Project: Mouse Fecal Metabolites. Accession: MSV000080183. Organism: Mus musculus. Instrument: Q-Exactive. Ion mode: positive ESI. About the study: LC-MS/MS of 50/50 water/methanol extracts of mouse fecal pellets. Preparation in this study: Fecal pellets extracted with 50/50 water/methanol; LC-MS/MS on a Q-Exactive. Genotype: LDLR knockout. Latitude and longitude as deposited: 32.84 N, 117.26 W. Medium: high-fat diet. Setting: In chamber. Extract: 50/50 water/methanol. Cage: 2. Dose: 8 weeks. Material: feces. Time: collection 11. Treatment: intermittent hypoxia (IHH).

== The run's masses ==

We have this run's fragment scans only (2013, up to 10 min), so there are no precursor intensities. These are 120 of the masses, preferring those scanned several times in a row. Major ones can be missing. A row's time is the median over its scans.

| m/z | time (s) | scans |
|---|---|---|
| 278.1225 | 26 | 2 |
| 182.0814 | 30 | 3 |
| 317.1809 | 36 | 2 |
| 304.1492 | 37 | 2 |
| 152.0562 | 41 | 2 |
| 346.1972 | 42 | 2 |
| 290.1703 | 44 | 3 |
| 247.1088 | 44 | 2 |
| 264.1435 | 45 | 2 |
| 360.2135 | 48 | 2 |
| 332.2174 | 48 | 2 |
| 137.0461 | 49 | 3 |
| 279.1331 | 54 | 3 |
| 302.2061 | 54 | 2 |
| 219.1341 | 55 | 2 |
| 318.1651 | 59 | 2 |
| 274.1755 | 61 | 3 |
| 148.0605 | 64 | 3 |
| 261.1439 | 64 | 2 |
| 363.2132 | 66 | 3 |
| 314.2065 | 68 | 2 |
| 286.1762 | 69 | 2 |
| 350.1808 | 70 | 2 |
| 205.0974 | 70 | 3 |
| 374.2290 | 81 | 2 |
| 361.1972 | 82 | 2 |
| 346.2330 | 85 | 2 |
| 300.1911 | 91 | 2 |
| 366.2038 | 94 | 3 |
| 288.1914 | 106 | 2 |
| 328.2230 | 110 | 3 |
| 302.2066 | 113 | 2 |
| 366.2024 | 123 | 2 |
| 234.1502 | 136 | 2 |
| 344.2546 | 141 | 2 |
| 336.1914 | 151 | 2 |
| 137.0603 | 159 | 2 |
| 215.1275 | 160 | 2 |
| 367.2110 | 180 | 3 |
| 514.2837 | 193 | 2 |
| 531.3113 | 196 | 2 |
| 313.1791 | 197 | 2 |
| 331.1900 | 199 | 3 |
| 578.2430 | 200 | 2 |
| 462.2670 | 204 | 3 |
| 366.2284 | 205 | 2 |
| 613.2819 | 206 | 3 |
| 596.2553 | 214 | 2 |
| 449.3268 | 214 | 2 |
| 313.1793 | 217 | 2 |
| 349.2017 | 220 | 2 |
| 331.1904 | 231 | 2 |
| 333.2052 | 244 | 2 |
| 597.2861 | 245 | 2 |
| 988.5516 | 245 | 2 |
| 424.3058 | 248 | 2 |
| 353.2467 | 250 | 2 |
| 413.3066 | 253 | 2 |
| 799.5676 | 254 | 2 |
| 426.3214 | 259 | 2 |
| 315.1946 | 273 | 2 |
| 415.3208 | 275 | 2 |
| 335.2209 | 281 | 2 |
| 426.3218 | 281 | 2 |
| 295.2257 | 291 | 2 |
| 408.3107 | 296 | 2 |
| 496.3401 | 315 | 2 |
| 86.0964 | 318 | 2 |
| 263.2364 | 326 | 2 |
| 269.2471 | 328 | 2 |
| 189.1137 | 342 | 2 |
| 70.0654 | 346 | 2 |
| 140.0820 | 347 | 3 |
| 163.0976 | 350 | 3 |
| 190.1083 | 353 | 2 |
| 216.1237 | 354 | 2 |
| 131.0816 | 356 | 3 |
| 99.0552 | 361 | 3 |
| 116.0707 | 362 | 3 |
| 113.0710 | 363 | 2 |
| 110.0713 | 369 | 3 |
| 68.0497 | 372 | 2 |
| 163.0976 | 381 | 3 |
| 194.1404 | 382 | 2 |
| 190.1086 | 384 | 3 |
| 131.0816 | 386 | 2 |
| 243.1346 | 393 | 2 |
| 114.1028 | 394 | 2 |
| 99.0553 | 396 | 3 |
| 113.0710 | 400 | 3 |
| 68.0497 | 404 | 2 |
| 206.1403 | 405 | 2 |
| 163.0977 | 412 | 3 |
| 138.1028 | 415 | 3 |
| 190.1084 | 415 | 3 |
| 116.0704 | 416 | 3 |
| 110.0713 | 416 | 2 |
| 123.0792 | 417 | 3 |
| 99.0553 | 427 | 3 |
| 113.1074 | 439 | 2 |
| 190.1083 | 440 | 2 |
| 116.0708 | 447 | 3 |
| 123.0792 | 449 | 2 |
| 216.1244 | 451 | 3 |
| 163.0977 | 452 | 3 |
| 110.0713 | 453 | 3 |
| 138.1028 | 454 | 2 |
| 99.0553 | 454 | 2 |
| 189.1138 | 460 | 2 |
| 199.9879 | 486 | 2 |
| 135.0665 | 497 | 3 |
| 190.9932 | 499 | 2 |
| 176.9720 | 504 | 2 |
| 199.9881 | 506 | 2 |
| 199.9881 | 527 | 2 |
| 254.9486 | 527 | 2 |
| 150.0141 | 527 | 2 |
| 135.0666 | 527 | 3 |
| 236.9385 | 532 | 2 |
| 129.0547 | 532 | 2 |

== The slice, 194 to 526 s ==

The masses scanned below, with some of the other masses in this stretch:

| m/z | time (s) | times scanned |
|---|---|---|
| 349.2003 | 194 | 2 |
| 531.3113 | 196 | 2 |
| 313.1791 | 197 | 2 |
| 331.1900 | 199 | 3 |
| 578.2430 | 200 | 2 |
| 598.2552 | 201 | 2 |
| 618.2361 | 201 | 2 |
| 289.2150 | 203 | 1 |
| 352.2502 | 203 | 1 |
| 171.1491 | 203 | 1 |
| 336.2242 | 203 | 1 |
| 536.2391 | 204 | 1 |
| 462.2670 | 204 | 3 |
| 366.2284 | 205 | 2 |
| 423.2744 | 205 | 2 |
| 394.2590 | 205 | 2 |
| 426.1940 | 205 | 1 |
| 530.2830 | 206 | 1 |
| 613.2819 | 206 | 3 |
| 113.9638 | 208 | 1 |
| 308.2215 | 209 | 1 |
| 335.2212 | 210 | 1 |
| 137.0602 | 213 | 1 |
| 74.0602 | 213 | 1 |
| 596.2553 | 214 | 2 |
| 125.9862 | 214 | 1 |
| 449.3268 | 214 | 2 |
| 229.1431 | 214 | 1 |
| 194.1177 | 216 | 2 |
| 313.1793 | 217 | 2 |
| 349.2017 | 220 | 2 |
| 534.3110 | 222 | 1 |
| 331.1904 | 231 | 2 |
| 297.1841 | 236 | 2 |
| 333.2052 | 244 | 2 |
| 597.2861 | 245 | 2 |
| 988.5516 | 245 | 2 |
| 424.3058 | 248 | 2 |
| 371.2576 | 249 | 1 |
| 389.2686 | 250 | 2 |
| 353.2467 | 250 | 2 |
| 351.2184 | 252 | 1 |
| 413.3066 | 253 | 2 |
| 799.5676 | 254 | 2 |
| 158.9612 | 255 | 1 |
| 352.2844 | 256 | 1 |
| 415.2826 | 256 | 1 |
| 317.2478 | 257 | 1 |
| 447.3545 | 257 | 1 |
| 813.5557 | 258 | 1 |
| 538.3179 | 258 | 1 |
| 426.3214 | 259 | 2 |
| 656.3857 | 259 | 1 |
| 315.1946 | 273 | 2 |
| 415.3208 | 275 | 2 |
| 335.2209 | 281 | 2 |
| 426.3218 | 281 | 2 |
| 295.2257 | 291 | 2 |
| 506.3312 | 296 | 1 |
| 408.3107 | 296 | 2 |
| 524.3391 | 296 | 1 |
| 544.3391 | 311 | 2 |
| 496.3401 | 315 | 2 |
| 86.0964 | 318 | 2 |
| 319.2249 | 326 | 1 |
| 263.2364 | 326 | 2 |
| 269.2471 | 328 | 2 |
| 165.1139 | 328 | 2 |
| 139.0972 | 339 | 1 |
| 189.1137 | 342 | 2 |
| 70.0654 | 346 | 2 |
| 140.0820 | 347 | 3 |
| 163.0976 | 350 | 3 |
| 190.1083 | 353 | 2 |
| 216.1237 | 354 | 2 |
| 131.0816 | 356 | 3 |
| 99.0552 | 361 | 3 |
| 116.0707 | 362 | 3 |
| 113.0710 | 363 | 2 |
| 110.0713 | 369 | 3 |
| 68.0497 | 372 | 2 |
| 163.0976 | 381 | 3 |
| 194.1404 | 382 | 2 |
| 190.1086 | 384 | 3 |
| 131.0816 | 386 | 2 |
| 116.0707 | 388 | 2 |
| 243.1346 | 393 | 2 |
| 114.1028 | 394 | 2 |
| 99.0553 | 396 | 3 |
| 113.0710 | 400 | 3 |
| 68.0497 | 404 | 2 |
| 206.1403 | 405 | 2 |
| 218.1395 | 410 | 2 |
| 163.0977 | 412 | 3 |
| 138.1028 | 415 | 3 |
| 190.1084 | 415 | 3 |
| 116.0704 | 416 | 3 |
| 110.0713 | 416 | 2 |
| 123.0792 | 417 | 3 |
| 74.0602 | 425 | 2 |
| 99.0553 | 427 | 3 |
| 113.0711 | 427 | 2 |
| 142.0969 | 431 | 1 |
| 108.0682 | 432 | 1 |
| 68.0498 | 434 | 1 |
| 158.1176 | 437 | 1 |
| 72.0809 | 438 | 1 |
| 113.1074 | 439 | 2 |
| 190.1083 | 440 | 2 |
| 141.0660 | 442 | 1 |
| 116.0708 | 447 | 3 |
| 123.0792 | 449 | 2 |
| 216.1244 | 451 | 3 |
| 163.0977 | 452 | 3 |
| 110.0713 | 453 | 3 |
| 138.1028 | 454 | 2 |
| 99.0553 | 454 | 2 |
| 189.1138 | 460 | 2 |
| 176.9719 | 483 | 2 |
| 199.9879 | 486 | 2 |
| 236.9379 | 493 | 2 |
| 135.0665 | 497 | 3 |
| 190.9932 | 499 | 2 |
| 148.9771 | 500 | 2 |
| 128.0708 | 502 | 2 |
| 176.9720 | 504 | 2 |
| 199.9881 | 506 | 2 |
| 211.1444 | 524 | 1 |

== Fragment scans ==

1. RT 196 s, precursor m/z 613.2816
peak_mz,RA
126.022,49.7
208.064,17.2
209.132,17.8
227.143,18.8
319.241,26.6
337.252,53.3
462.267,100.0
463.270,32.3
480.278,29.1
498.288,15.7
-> [M+NH4]+ of C26H45NO10S2; a weak lead is 3-Sulfocholyltaurine, CC(CCC(=O)NCCS(=O)(=O)O)C1CCC2C3C(O)CC4CC(OS(=O)(=O)O)CCC4(C)C3CC(O)C12C or something close to it. Estimated probability 0.52. Likely class: Steroids and steroid derivatives.
Fragment ions:
  126.022 C2H8NO3S+
  208.064 C7H14NO4S+
  227.143 C16H19O+
  462.267 C22H40NO9+
  480.278 C22H42NO10+
Possible structures for C26H45NO10S2 [M+NH4]+ (probability):
  3-Sulfocholyltaurine, CC(CCC(=O)NCCS(=O)(=O)O)C1CCC2C3C(O)CC4CC(OS(=O)(=O)O)CCC4(C)C3CC(O)C12C: 0.28
  CC(CCC(=O)NCCS(=O)(=O)O)C1CCC2C3C(OS(=O)(=O)O)CC4CC(O)CCC4(C)C3CC(O)C12C: 0.14
  CC(CCC(=O)NCCS(=O)(=O)O)C1CCC2C3C(O)CC4CC(O)CCC4(C)C3CC(OS(=O)(=O)O)C12C (in silico): 0.03
  other: 0.55

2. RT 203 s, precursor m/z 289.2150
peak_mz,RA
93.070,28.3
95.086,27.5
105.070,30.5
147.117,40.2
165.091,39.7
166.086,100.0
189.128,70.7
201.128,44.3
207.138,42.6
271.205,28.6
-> Best ion formula, uncertain: C19H29O2+. A better scan would help confirm this. Estimated probability 0.78.
Fragment ions:
  93.070 C7H9+
  95.086 C7H11+
  105.070 C8H9+
  147.117 C11H15+
  165.091 C10H13O2+
  189.128 C13H17O+
  201.128 C14H17O+ (C5H12O lost)
  207.138 C13H19O2+ (C6H10 lost)
  271.205 C19H27O+ (H2O lost)

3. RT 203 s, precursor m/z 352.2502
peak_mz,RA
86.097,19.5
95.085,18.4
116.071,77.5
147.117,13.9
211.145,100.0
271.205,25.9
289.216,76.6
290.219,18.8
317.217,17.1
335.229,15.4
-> Best ion formula, uncertain: C20H34NO4+. Estimated probability 0.58.
Fragment ions:
  95.085 C7H11+
  147.117 C11H15+
  271.205 C19H27O+
  289.216 C19H29O2+ (CH5NO2 lost)

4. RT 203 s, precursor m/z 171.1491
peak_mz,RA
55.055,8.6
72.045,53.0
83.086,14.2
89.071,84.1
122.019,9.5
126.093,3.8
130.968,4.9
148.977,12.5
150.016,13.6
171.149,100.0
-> Tentatively 3-Cyclohexyl-1,1-dimethylurea, CN(C)C(=O)NC1CCCCC1 (C9H18N2O, [M+H]+). Estimated probability 0.62.
Fragment ions:
  55.055 C4H7+
  72.045 C3H6NO+ (C6H13N lost)
  83.086 C6H11+ (C3H8N2O lost)
  89.071 C3H9N2O+ (C6H10 lost)
  171.149 C9H19N2O+ (precursor)
Possible structures for C9H18N2O [M+H]+ (probability):
  3-Cyclohexyl-1,1-dimethylurea, CN(C)C(=O)NC1CCCCC1: 0.62
  other: 0.38

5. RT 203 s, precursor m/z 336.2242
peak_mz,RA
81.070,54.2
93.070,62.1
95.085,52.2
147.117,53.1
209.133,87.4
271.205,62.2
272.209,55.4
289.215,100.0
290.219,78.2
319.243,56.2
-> The ion is C20H31O4+. What was isolated is the M+1 isotope of that ion.

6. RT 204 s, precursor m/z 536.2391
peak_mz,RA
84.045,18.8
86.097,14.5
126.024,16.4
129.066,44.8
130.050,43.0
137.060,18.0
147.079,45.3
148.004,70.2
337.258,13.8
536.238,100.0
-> Best ion formula, uncertain: C21H38N5O9S+. The call may need more than this one scan. Estimated probability 0.54.
Fragment ions:
  84.045 C4H6NO+
  86.097 C5H12N+
  126.024 C5H6N2S+•
  129.066 C5H9N2O2+
  130.050 C5H8NO3+
  137.060 C8H9O2+
  147.079 C8H9N3+•
  536.238 C21H38N5O9S+ (precursor)

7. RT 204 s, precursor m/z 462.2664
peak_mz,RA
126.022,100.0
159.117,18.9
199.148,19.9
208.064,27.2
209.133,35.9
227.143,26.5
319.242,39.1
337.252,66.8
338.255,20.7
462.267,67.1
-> Best ion formula, uncertain: C26H40NO4S+. Estimated probability 0.64.
Fragment ions:
  126.022 C2H8NO3S+
  159.117 C12H15+
  199.148 C15H19+
  208.064 C7H14NO4S+
  209.133 C16H17+
  227.143 C16H19O+
  319.242 C24H31+
  337.252 C24H33O+
  462.267 C26H40NO4S+ (precursor)

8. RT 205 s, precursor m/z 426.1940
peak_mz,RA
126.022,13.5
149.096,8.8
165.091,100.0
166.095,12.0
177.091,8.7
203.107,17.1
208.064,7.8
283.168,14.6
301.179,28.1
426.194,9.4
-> Likely formula C21H31NO6S ([M+H]+, ion C21H32NO6S+). Estimated probability 0.83.
Fragment ions:
  126.022 C2H8NO3S+
  149.096 C10H13O+
  165.091 C10H13O2+
  177.091 C11H13O2+
  203.107 C13H15O2+
  208.064 C7H14NO4S+
  283.168 C19H23O2+
  301.179 C19H25O3+
  426.194 C21H32NO6S+ (precursor)

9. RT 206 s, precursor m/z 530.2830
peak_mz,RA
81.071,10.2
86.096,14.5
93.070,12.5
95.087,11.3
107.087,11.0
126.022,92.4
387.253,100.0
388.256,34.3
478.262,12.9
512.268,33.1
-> Small ions: 107.087 C8H11+, 95.087 C7H11+, 93.070 C7H9+, 86.096 C5H12N+, 81.071 C6H9+. No formula scored well. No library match.

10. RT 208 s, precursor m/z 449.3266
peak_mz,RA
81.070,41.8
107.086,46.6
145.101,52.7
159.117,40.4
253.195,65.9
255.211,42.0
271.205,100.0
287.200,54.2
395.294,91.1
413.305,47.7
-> Precursor loses 2 H2O to 413.305, 3 H2O to 395.294. Small ions: 159.117 C12H15+, 145.101 C11H13+, 107.086 C8H11+, 81.070 C6H9+. Formula candidates: C28H41N4O+, score 0.09. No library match.

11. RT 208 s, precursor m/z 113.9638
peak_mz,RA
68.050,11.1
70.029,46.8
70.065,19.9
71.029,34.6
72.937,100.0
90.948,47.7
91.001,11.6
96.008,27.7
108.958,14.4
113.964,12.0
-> Reads as iron adduct ion (FeC2H4NO+). Estimated probability 0.97.

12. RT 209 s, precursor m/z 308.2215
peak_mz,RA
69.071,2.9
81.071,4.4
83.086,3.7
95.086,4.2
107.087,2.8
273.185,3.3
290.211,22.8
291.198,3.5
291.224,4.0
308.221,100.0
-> Likely formula C18H29NO3 ([M+H]+, ion C18H30NO3+). Estimated probability 0.82.
Fragment ions:
  69.071 C5H9+
  81.071 C6H9+
  83.086 C6H11+
  95.086 C7H11+
  273.185 C18H25O2+ (H2O + NH3 lost)
  290.211 C18H28NO2+ (H2O lost)
  308.221 C18H30NO3+ (precursor)

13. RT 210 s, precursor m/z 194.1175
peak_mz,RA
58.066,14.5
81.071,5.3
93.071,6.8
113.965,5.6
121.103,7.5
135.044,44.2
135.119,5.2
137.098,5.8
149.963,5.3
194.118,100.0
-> Likely formula C11H15NO2 ([M+H]+, ion C11H16NO2+). A better scan would help confirm this. Estimated probability 0.74.
Fragment ions:
  58.066 C3H8N+
  81.071 C6H9+
  93.071 C7H9+
  135.044 C8H7O2+ (C3H9N lost)
  194.118 C11H16NO2+ (precursor)

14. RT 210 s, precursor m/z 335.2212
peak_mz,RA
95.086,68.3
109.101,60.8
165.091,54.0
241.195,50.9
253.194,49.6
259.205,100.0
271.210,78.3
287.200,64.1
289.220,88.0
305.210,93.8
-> Precursor loses CH2O to 305.210. Small ions: 109.101 C8H13+, 95.086 C7H11+. No formula scored well. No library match.

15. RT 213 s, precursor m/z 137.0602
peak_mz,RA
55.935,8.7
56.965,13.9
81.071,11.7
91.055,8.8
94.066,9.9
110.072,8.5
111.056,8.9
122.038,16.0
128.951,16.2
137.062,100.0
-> Precursor loses CH2O2 to 91.055. Small ions: 91.055 C7H7+, 81.071 C6H9+. Often a marker: 91.055 (benzyl or tropylium); isomers are possible. No formula scored well. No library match.

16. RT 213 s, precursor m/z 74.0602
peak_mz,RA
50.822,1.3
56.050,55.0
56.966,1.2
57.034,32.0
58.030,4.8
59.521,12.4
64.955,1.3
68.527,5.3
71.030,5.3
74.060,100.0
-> Likely formula C3H7NO ([M+H]+, ion C3H8NO+). Estimated probability 0.99.
Fragment ions:
  56.050 C3H6N+ (H2O lost)
  57.034 C3H5O+ (NH3 lost)
  58.030 C2H4NO+ (CH4 lost)
  74.060 C3H8NO+ (precursor)
Possible structures for C3H7NO [M+H]+ (probability):
  Aminoacetone, CC(=O)CN: 0.27
  Propanamide, CCC(N)=O: 0.04
  3-Aminopropanal, NCCC=O: 0.03
  other: 0.66

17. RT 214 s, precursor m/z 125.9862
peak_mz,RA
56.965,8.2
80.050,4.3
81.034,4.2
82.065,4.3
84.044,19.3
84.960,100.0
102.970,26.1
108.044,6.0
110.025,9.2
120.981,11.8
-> Reads as calcium adduct ion (CaC3H4NO2+). Estimated probability 0.65.

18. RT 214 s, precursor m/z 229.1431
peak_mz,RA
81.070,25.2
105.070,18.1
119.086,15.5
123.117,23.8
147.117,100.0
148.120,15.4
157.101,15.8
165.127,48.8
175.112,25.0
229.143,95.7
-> Probably FA 12:2;O2, C12H20O4, as [M+H]+. Estimated probability 0.77.
Fragment ions:
  81.070 C6H9+
  105.070 C8H9+
  119.086 C9H11+
  123.117 C9H15+
  147.117 C11H15+
  157.101 C12H13+
  165.127 C11H17O+ (CH2O2 + H2O lost)
  175.112 C12H15O+ (3 H2O lost)
  229.143 C12H21O4+ (precursor)

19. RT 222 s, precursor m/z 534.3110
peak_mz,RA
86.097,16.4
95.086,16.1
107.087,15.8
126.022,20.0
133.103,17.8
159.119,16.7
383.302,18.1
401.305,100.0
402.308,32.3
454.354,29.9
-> Precursor loses SO3 to 454.354. Small ions: 95.086 C7H11+, 86.097 C5H12N+. Often a marker: 86.097 (leucine or isoleucine immonium); isomers are possible. No formula scored well. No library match.

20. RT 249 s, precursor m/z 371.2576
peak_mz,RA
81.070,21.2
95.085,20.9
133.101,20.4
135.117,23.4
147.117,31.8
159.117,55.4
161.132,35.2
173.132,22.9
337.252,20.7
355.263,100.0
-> The ion is C24H35O3+. Estimated probability 0.96. Likely class: Steroids and steroid derivatives.
Fragment ions:
  81.070 C6H9+
  95.085 C7H11+
  133.101 C10H13+
  135.117 C10H15+
  147.117 C11H15+
  159.117 C12H15+
  161.132 C12H17+
  173.132 C13H17+
Possible structures for C24H38O5 [M+H-2H2O]+ (probability):
  CC(CCC(=O)O)C1CCC2C3C(O)C(=O)C4CC(O)CCC4(C)C3CCC12C: 0.10
  other: 0.90

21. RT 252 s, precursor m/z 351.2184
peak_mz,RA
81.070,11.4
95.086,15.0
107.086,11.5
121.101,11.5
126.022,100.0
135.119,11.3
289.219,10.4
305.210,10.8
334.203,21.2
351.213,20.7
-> The ion is C20H31O5+. A better scan would help confirm this. Much of the strong signal is not assigned to this ion.

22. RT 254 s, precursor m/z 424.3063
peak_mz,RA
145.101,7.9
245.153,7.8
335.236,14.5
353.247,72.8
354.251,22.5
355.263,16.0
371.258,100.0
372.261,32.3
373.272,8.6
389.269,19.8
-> [M+NH4]+ of C24H38O5; probably 3-Dehydrocholic acid, CC(CCC(=O)O)C1CCC2C3C(O)CC4CC(=O)CCC4(C)C3CC(O)C12C or a near isomer. Estimated probability 0.85. Likely class: Steroids and steroid derivatives.
Fragment ions:
  145.101 C11H13+
  335.236 C24H31O+
  353.247 C24H33O2+
  371.258 C24H35O3+ (2 H2O + NH3 lost)
  389.269 C24H37O4+ (H2O + NH3 lost)
Possible structures for C24H38O5 [M+NH4]+ (probability):
  3-Dehydrocholic acid, CC(CCC(=O)O)C1CCC2C3C(O)CC4CC(=O)CCC4(C)C3CC(O)C12C: 0.38
  other: 0.62

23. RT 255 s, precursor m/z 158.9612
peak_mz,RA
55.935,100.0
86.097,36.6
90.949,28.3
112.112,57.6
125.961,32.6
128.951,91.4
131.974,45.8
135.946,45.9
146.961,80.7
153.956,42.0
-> Reads as iron adduct ion (FeC3H5NO3+). Estimated probability 0.97.

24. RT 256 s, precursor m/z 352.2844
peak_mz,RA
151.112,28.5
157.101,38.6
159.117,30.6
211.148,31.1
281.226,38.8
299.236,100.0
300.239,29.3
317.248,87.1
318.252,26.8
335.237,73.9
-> Likely formula C21H34O3 ([M+NH4]+, ion C21H38NO3+). Estimated probability 0.74. Likely class: Steroids and steroid derivatives.
Fragment ions:
  151.112 C10H15O+
  157.101 C12H13+
  159.117 C12H15+
  281.226 C21H29+
  299.236 C21H31O+ (2 H2O + NH3 lost)
  317.248 C21H33O2+ (H2O + NH3 lost)
Possible structures for C21H34O3 [M+NH4]+ (probability):
  CC(=O)C1CCC2C3CC(O)C4CC(O)CCC4(C)C3CCC12C: 0.34
  5alpha-pregnan-3alpha,11beta-diol-20-one, CC(=O)C1CCC2C3CCC4CC(O)CCC4(C)C3C(O)CC12C: 0.24
  CC(=O)C1(O)CCC2C3CCC4CC(O)CCC4(C)C3CCC21C: 0.07
  3alpha,12alpha-Dihydroxy-5beta-pregnan-20-one, CC(=O)C1CCC2C3CCC4CC(O)CCC4(C)C3CC(O)C12C: 0.06
  CCC1C(=O)CC2C3CCC4CC(O)C(O)CC4(C)C3CCC12C: 0.03
  other: 0.26

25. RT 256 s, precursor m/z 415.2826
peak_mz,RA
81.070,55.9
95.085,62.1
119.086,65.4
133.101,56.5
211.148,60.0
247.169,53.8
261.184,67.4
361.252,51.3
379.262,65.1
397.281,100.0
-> Precursor loses 2 H2O to 379.262, 3 H2O to 361.252. Small ions: 133.101 C10H13+, 119.086 C9H11+, 95.085 C7H11+, 81.070 C6H9+. No formula scored well. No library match.

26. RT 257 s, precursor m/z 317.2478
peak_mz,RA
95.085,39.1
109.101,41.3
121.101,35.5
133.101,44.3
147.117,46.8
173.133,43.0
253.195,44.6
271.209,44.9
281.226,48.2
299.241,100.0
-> Comes out with scan 24, and together they fit one molecule, C21H34O3, as [M+NH4]+ there and [M+H-H2O]+ here. That would make the ion C21H33O2+.
Fragment ions:
  95.085 C7H11+
  109.101 C8H13+
  121.101 C9H13+
  133.101 C10H13+
  147.117 C11H15+
  173.133 C13H17+
  253.195 C19H25+
  281.226 C21H29+ (2 H2O lost)

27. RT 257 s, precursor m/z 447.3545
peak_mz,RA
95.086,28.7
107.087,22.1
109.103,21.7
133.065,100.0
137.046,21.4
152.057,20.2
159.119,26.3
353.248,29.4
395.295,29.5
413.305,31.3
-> Small ions: 95.086 C7H11+. No formula scored well. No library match.

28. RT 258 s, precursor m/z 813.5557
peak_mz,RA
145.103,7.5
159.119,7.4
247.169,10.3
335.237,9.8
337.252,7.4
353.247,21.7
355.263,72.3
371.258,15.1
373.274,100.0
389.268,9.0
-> Best ion formula, uncertain: C48H77O10+. A better scan would help confirm this. Estimated probability 0.75.
Fragment ions:
  247.169 C16H23O2+
  335.237 C24H31O+
  337.252 C24H33O+
  353.247 C24H33O2+
  355.263 C24H35O2+
  371.258 C24H35O3+
  373.274 C24H37O3+
  389.268 C24H37O4+

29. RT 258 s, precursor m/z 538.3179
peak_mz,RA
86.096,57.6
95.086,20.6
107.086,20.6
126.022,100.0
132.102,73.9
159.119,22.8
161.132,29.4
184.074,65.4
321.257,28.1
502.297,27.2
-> Level 4: C29H48NO6S+.
Fragment ions:
  86.096 C5H12N+
  95.086 C7H11+
  107.086 C8H11+
  126.022 C2H8NO3S+
  132.102 C6H14NO2+
  161.132 C12H17+
  321.257 C24H33+
  502.297 C29H44NO4S+ (2 H2O lost)

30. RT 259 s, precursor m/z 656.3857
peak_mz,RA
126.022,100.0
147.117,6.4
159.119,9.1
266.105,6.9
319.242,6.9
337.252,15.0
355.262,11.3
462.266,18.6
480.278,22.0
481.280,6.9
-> Likely formula C34H57NO9S ([M+H]+, ion C34H58NO9S+). Estimated probability 0.90.
Fragment ions:
  126.022 C2H8NO3S+
  147.117 C11H15+
  266.105 C10H20NO5S+
  319.242 C24H31+
  337.252 C24H33O+
  355.262 C24H35O2+
  462.266 C26H40NO4S+
  480.278 C26H42NO5S+

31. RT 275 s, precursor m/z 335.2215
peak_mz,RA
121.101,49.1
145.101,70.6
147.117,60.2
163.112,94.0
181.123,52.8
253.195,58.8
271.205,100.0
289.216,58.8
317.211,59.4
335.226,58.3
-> Level 3: C20H30O4 | [M+H]+ | C=CC1(C)CC(O)C2(CCC3C(C)(C(=O)O)CCCC3(C)C2=O)C1 or isomer.
Fragment ions:
  121.101 C9H13+
  145.101 C11H13+
  147.117 C11H15+
  163.112 C11H15O+
  253.195 C19H25+
  271.205 C19H27O+ (CH2O2 + H2O lost)
  289.216 C19H29O2+ (CH2O2 lost)
  317.211 C20H29O3+ (H2O lost)

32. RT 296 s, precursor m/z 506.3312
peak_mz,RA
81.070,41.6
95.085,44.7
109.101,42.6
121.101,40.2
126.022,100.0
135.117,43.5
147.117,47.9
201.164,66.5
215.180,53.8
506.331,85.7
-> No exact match. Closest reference: Taurochenodeoxycholic acid, CC(CCC(=O)NCCS(=O)(=O)O)C1CCC2C3C(O)CC4CC(O)CCC4(C)C3CCC12C ([M+H-2H2O]+ 464.2829), shifted by +42.0470 (+C3H6). That gives C29H48NO4S+. The link is tentative.
Fragment ions:
  81.070 C6H9+
  95.085 C7H11+
  109.101 C8H13+
  121.101 C9H13+
  126.022 C2H8NO3S+
  135.117 C10H15+
  147.117 C11H15+
  201.164 C15H21+
  215.180 C16H23+
  506.331 C29H48NO4S+ (precursor)

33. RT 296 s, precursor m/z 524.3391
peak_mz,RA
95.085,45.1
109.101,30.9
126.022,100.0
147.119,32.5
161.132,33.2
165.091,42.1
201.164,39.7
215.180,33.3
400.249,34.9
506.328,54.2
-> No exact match. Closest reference: (((7a,12b)-7,12-dihydroxy-24-oxocholan-24-yl)amino)ethanesulfonic acid, CC(CCC(=O)NCCS(=O)(=O)O)C1CCC2C3C(O)CC4CCCCC4(C)C3CC(O)C12C ([M+H-H2O]+ 482.2935), shifted by +42.0470 (+C3H6). Ion formula C29H50NO5S+. The formula is firmer than the structure.
Fragment ions:
  95.085 C7H11+
  109.101 C8H13+
  126.022 C2H8NO3S+
  161.132 C12H17+
  201.164 C15H21+
  215.180 C16H23+

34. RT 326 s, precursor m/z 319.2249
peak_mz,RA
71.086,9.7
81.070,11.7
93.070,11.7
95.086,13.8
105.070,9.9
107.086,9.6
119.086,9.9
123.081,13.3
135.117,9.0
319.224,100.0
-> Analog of FA 20:4; mass difference +13.9793, +O -H2. Likely C20H30O3, observed as [M+H]+. The formula is firmer than the structure.
Fragment ions:
  71.086 C5H11+
  81.070 C6H9+
  93.070 C7H9+
  95.086 C7H11+
  105.070 C8H9+
  107.086 C8H11+
  119.086 C9H11+
  123.081 C8H11O+
  135.117 C10H15+
  319.224 C20H31O3+ (precursor)

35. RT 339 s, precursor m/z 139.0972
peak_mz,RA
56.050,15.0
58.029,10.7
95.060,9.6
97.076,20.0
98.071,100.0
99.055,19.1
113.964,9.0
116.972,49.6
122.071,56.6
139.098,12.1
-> The ion is C6H11N4+. Estimated probability 1.00.
Fragment ions:
  56.050 C3H6N+ (C3H5N3 lost)
  95.060 C5H7N2+ (CH4N2 lost)
  97.076 C5H9N2+ (CH2N2 lost)
  98.071 C4H8N3+ (C2H3N lost)
  122.071 C6H8N3+ (NH3 lost)
  139.098 C6H11N4+ (precursor)

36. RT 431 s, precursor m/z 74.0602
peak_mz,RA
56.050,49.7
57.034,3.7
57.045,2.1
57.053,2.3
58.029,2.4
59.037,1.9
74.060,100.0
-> Likely formula C3H7NO ([M+H]+, ion C3H8NO+). Estimated probability 0.96.
Fragment ions:
  56.050 C3H6N+ (H2O lost)
  57.034 C3H5O+ (NH3 lost)
  58.029 C2H4NO+ (CH4 lost)
  74.060 C3H8NO+ (precursor)
Possible structures for C3H7NO [M+H]+ (probability):
  Aminoacetone, CC(=O)CN: 0.42
  Acetone oxime, CC(C)=NO: 0.06
  N-Methylacetamide, CNC(C)=O: 0.03
  3-Aminopropanal, NCCC=O: 0.03
  other: 0.46

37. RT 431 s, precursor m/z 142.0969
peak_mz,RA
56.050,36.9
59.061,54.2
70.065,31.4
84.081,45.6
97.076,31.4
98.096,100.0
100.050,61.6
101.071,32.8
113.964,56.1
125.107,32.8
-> The ion is C6H12N3O+. Estimated probability 0.98.
Fragment ions:
  56.050 C3H6N+ (C3H6N2O lost)
  59.061 C2H7N2+ (C4H5NO lost)
  70.065 C4H8N+ (C2H4N2O lost)
  84.081 C5H10N+ (CH2N2O lost)
  97.076 C5H9N2+ (CH3NO lost)
  100.050 C3H6N3O+ (C3H6 lost)
  101.071 C4H9N2O+ (C2H3N lost)

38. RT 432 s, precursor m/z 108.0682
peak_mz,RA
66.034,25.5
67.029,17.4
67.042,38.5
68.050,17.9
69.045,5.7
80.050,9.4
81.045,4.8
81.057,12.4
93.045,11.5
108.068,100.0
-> Precursor loses HCN to 81.057. Small ions: 93.045 C5H5N2+, 81.045 C4H5N2+, 80.050 C5H6N+, 69.045 C3H5N2+, 68.050 C4H6N+, 67.029 C3H3N2+, 66.034 C4H4N+. No formula scored well. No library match.

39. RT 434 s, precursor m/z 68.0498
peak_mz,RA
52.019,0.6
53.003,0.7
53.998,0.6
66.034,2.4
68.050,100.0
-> Likely formula C4H5N ([M+H]+, ion C4H6N+).

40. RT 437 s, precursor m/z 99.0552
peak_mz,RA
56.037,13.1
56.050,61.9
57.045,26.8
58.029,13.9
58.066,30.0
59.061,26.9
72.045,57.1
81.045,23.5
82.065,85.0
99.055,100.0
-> Likely formula C4H6N2O ([M+H]+, ion C4H7N2O+). Estimated probability 0.90.
Fragment ions:
  56.050 C3H6N+ (HNCO lost)
  57.045 C2H5N2+ (C2H2O lost)
  58.029 C2H4NO+ (C2H3N lost)
  72.045 C3H6NO+ (HCN lost)
  81.045 C4H5N2+ (H2O lost)
  99.055 C4H7N2O+ (precursor)

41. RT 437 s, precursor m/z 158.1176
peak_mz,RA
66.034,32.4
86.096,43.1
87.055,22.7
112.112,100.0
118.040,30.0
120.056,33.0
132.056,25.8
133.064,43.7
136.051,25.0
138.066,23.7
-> Likely formula C8H15NO2 ([M+H]+, ion C8H16NO2+). Much of the strong signal is not assigned to this ion.

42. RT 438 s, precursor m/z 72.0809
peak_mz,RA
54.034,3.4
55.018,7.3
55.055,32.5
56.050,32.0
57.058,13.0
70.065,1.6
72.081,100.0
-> Likely formula C4H9N ([M+H]+, ion C4H10N+). Estimated probability 0.91.
Fragment ions:
  55.055 C4H7+ (NH3 lost)
  56.050 C3H6N+ (CH4 lost)
  72.081 C4H10N+ (precursor)
Possible structures for C4H9N [M+H]+ (probability):
  Pyrrolidine, C1CCNC1: 0.26
  3-Buten-1-amine, C=CCCN: 0.08
  cyclopropyl(methanidyl)azanium, [CH2-][NH2+]C1CC1: 0.03
  other: 0.63

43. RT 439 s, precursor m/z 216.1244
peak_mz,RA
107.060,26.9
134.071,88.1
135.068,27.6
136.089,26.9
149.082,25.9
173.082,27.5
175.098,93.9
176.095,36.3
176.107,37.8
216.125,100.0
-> Best ion formula, uncertain: C11H14N5+. The call may need more than this one scan. Estimated probability 0.68.
Fragment ions:
  107.060 C6H7N2+
  134.071 C7H8N3+ (C4H6N2 lost)
  149.082 C7H9N4+ (C4H5N lost)
  173.082 C9H9N4+ (C2H5N lost)
  175.098 C9H11N4+ (C2H3N lost)
  216.125 C11H14N5+ (precursor)

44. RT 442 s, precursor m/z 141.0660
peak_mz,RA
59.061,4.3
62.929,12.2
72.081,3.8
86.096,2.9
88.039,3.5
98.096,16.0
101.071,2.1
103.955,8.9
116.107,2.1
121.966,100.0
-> Best ion formula, uncertain: C6H9N2O2+. A better scan would help confirm this. Much of the strong signal is not assigned to this ion.

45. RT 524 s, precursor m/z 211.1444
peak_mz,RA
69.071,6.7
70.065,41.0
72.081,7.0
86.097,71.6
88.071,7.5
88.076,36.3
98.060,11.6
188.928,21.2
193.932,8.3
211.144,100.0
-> The ion is C11H19N2O2+. Estimated probability 0.99.
Fragment ions:
  69.071 C5H9+
  70.065 C4H8N+
  72.081 C4H10N+
  86.097 C5H12N+
  88.076 C4H10NO+
  98.060 C5H8NO+
  211.144 C11H19N2O2+ (precursor)
Possible structures for C11H20N2O3 [M+H-H2O]+ (probability):
  Pro-ile, CCC(C)C(NC(=O)C1CCCN1)C(=O)O: 0.10
  other: 0.90

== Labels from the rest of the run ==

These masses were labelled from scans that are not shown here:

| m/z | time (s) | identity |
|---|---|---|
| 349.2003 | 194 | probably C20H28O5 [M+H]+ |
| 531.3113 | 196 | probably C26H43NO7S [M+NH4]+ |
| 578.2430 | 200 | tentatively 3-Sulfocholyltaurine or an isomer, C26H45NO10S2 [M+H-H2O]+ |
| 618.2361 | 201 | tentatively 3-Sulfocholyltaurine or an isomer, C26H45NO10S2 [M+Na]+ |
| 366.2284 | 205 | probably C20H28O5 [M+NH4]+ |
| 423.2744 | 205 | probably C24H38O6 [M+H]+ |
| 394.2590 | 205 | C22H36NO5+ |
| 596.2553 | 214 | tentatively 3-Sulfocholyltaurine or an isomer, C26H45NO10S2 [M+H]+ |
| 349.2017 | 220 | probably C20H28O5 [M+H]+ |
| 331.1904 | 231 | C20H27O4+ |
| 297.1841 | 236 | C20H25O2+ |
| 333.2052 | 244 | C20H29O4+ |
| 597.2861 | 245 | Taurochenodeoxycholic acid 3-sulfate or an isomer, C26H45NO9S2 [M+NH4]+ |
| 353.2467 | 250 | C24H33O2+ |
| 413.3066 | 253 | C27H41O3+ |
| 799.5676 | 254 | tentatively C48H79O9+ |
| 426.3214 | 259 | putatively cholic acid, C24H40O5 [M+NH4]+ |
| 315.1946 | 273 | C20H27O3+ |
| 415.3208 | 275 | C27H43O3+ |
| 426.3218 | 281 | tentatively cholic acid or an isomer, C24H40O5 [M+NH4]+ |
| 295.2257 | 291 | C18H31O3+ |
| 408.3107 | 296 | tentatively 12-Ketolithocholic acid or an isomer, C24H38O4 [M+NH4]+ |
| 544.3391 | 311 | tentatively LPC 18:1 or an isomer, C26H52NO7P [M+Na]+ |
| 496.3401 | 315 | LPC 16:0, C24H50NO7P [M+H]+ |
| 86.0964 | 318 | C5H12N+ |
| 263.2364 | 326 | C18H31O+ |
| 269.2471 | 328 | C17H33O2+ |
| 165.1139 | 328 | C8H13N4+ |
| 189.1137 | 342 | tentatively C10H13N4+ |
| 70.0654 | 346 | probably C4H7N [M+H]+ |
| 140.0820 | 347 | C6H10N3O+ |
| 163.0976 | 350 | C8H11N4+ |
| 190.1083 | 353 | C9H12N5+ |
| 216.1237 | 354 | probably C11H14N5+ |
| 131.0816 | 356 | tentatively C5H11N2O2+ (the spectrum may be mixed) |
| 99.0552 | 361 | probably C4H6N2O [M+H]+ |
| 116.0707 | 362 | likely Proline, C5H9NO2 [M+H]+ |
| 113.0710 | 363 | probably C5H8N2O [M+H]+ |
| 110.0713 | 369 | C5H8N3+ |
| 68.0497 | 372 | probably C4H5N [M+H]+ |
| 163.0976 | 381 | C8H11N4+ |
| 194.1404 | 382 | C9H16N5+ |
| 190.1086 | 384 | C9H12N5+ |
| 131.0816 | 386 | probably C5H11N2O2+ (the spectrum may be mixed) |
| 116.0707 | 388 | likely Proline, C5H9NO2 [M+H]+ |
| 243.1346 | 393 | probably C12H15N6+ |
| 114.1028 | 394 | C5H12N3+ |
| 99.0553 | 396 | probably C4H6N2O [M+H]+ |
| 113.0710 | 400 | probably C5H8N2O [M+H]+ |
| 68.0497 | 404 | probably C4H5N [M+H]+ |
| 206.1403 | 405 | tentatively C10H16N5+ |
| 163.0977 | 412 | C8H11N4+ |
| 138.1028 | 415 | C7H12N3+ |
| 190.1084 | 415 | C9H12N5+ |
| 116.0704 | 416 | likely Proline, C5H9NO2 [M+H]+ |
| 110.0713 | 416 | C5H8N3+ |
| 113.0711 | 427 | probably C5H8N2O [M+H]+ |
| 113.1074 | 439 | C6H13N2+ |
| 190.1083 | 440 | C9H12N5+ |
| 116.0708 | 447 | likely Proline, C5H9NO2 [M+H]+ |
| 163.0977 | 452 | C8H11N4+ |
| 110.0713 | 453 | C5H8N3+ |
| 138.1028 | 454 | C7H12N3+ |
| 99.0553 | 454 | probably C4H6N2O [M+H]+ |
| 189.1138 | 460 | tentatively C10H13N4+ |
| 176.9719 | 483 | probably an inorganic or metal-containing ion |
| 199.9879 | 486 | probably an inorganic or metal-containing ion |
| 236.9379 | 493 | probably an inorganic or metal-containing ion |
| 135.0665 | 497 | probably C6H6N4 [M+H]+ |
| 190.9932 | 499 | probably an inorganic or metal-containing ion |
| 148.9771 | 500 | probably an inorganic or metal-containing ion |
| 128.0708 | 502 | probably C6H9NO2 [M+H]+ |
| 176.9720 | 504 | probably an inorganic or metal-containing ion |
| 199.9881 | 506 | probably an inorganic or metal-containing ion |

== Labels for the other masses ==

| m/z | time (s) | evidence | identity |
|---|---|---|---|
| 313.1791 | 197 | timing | probably [M+H-2H2O]+ of the molecule that gives 349.2003 (C20H28O5) |
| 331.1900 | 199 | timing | probably [M+H-H2O]+ of the molecule that gives 349.2003 (C20H28O5) |
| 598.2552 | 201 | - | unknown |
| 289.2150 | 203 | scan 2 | tentatively C19H29O2+ |
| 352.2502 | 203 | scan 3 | tentatively C20H34NO4+ |
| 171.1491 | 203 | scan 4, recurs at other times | tentatively 3-Cyclohexyl-1,1-dimethylurea, C9H18N2O [M+H]+ (perhaps background, or a peak's tail) |
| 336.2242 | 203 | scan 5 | perhaps an isotope peak of C20H31O4+ |
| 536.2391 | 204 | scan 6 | tentatively C21H38N5O9S+ |
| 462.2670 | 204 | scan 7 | tentatively C26H40NO4S+ |
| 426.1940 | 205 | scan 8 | probably C21H31NO6S [M+H]+ |
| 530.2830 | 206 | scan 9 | unknown |
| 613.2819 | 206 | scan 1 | tentatively 3-Sulfocholyltaurine or an isomer, C26H45NO10S2 [M+NH4]+ |
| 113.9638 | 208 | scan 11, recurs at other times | probably an iron adduct ion (perhaps background, or a peak's tail) |
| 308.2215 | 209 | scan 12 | probably C18H29NO3 [M+H]+ |
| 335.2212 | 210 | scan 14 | unknown |
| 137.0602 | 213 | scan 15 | unknown |
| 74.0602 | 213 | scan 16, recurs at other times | probably C3H7NO [M+H]+ (perhaps background, or a peak's tail) |
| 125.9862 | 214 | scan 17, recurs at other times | probably a calcium adduct ion (perhaps background, or a peak's tail) |
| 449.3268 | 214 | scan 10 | unknown |
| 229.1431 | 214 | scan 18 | likely FA 12:2;O2, C12H20O4 [M+H]+ |
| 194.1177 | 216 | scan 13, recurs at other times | probably C11H15NO2 [M+H]+ (perhaps background, or a peak's tail) |
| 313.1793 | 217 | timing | probably [M+H-2H2O]+ of the molecule that gives 349.2017 (C20H28O5) |
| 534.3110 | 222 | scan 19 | unknown |
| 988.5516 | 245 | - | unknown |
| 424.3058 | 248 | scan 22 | likely 3-Dehydrocholic acid or an isomer, C24H38O5 [M+NH4]+ |
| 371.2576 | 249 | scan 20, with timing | probably [M+H-2H2O]+ of the molecule that gives 424.3058 (likely 3-Dehydrocholic acid or an isomer) |
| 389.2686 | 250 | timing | probably [M+H-H2O]+ of the molecule that gives 424.3058 (likely 3-Dehydrocholic acid or an isomer) |
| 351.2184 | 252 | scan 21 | probably C20H31O5+ (the spectrum may be mixed) |
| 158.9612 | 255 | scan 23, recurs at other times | probably an iron adduct ion (perhaps background, or a peak's tail) |
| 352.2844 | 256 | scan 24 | probably C21H34O3 [M+NH4]+ |
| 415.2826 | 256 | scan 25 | unknown |
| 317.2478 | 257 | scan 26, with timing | probably [M+H-H2O]+ of the molecule that gives 352.2844 (C21H34O3) |
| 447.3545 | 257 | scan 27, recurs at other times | unknown (perhaps background, or a peak's tail) |
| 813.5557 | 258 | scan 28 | tentatively C48H77O10+ |
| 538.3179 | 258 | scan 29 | C29H48NO6S+ |
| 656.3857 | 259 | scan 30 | probably C34H57NO9S [M+H]+ |
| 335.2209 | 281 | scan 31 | tentatively C=CC1(C)CC(O)C2(CCC3C(C)(C(=O)O)CCCC3(C)C2=O)C1 or an isomer, C20H30O4 [M+H]+ |
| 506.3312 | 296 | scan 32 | C29H48NO4S+ |
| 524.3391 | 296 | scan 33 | C29H50NO5S+ |
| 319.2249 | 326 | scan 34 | probably C20H30O3 [M+H]+ |
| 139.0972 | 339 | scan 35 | C6H11N4+ |
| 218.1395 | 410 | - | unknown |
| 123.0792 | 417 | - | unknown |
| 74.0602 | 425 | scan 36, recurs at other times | probably C3H7NO [M+H]+ (perhaps background, or a peak's tail) |
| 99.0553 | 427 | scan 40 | probably C4H6N2O [M+H]+ |
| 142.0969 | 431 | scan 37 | C6H12N3O+ |
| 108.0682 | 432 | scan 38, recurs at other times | unknown (perhaps background, or a peak's tail) |
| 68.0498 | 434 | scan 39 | probably C4H5N [M+H]+ |
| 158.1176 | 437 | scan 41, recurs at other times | probably C8H15NO2 [M+H]+ (the spectrum may be mixed) (perhaps background, or a peak's tail) |
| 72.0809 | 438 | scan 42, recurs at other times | probably C4H9N [M+H]+ (perhaps background, or a peak's tail) |
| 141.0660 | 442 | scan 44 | tentatively C6H9N2O2+ (the spectrum may be mixed) |
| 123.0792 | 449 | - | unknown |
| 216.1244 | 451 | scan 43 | tentatively C11H14N5+ |
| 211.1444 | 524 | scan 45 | C11H19N2O2+ |

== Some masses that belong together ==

- At 194 s, 3 masses probably come from one molecule, C20H28O5: 349.2003 [M+H]+, 331.1900 [M+H-H2O]+ and 313.1791 [M+H-2H2O]+.
- At 220 s, 2 masses probably come from one molecule, C20H28O5: 349.2017 [M+H]+ and 313.1793 [M+H-2H2O]+.
- At 248 s, 3 masses probably come from one molecule, likely 3-Dehydrocholic acid or an isomer (C24H38O5): 424.3058 [M+NH4]+, 389.2686 [M+H-H2O]+ and 371.2576 [M+H-2H2O]+.
- At 256 s, 2 masses probably come from one molecule, C21H34O3: 352.2844 [M+NH4]+ and 317.2478 [M+H-H2O]+.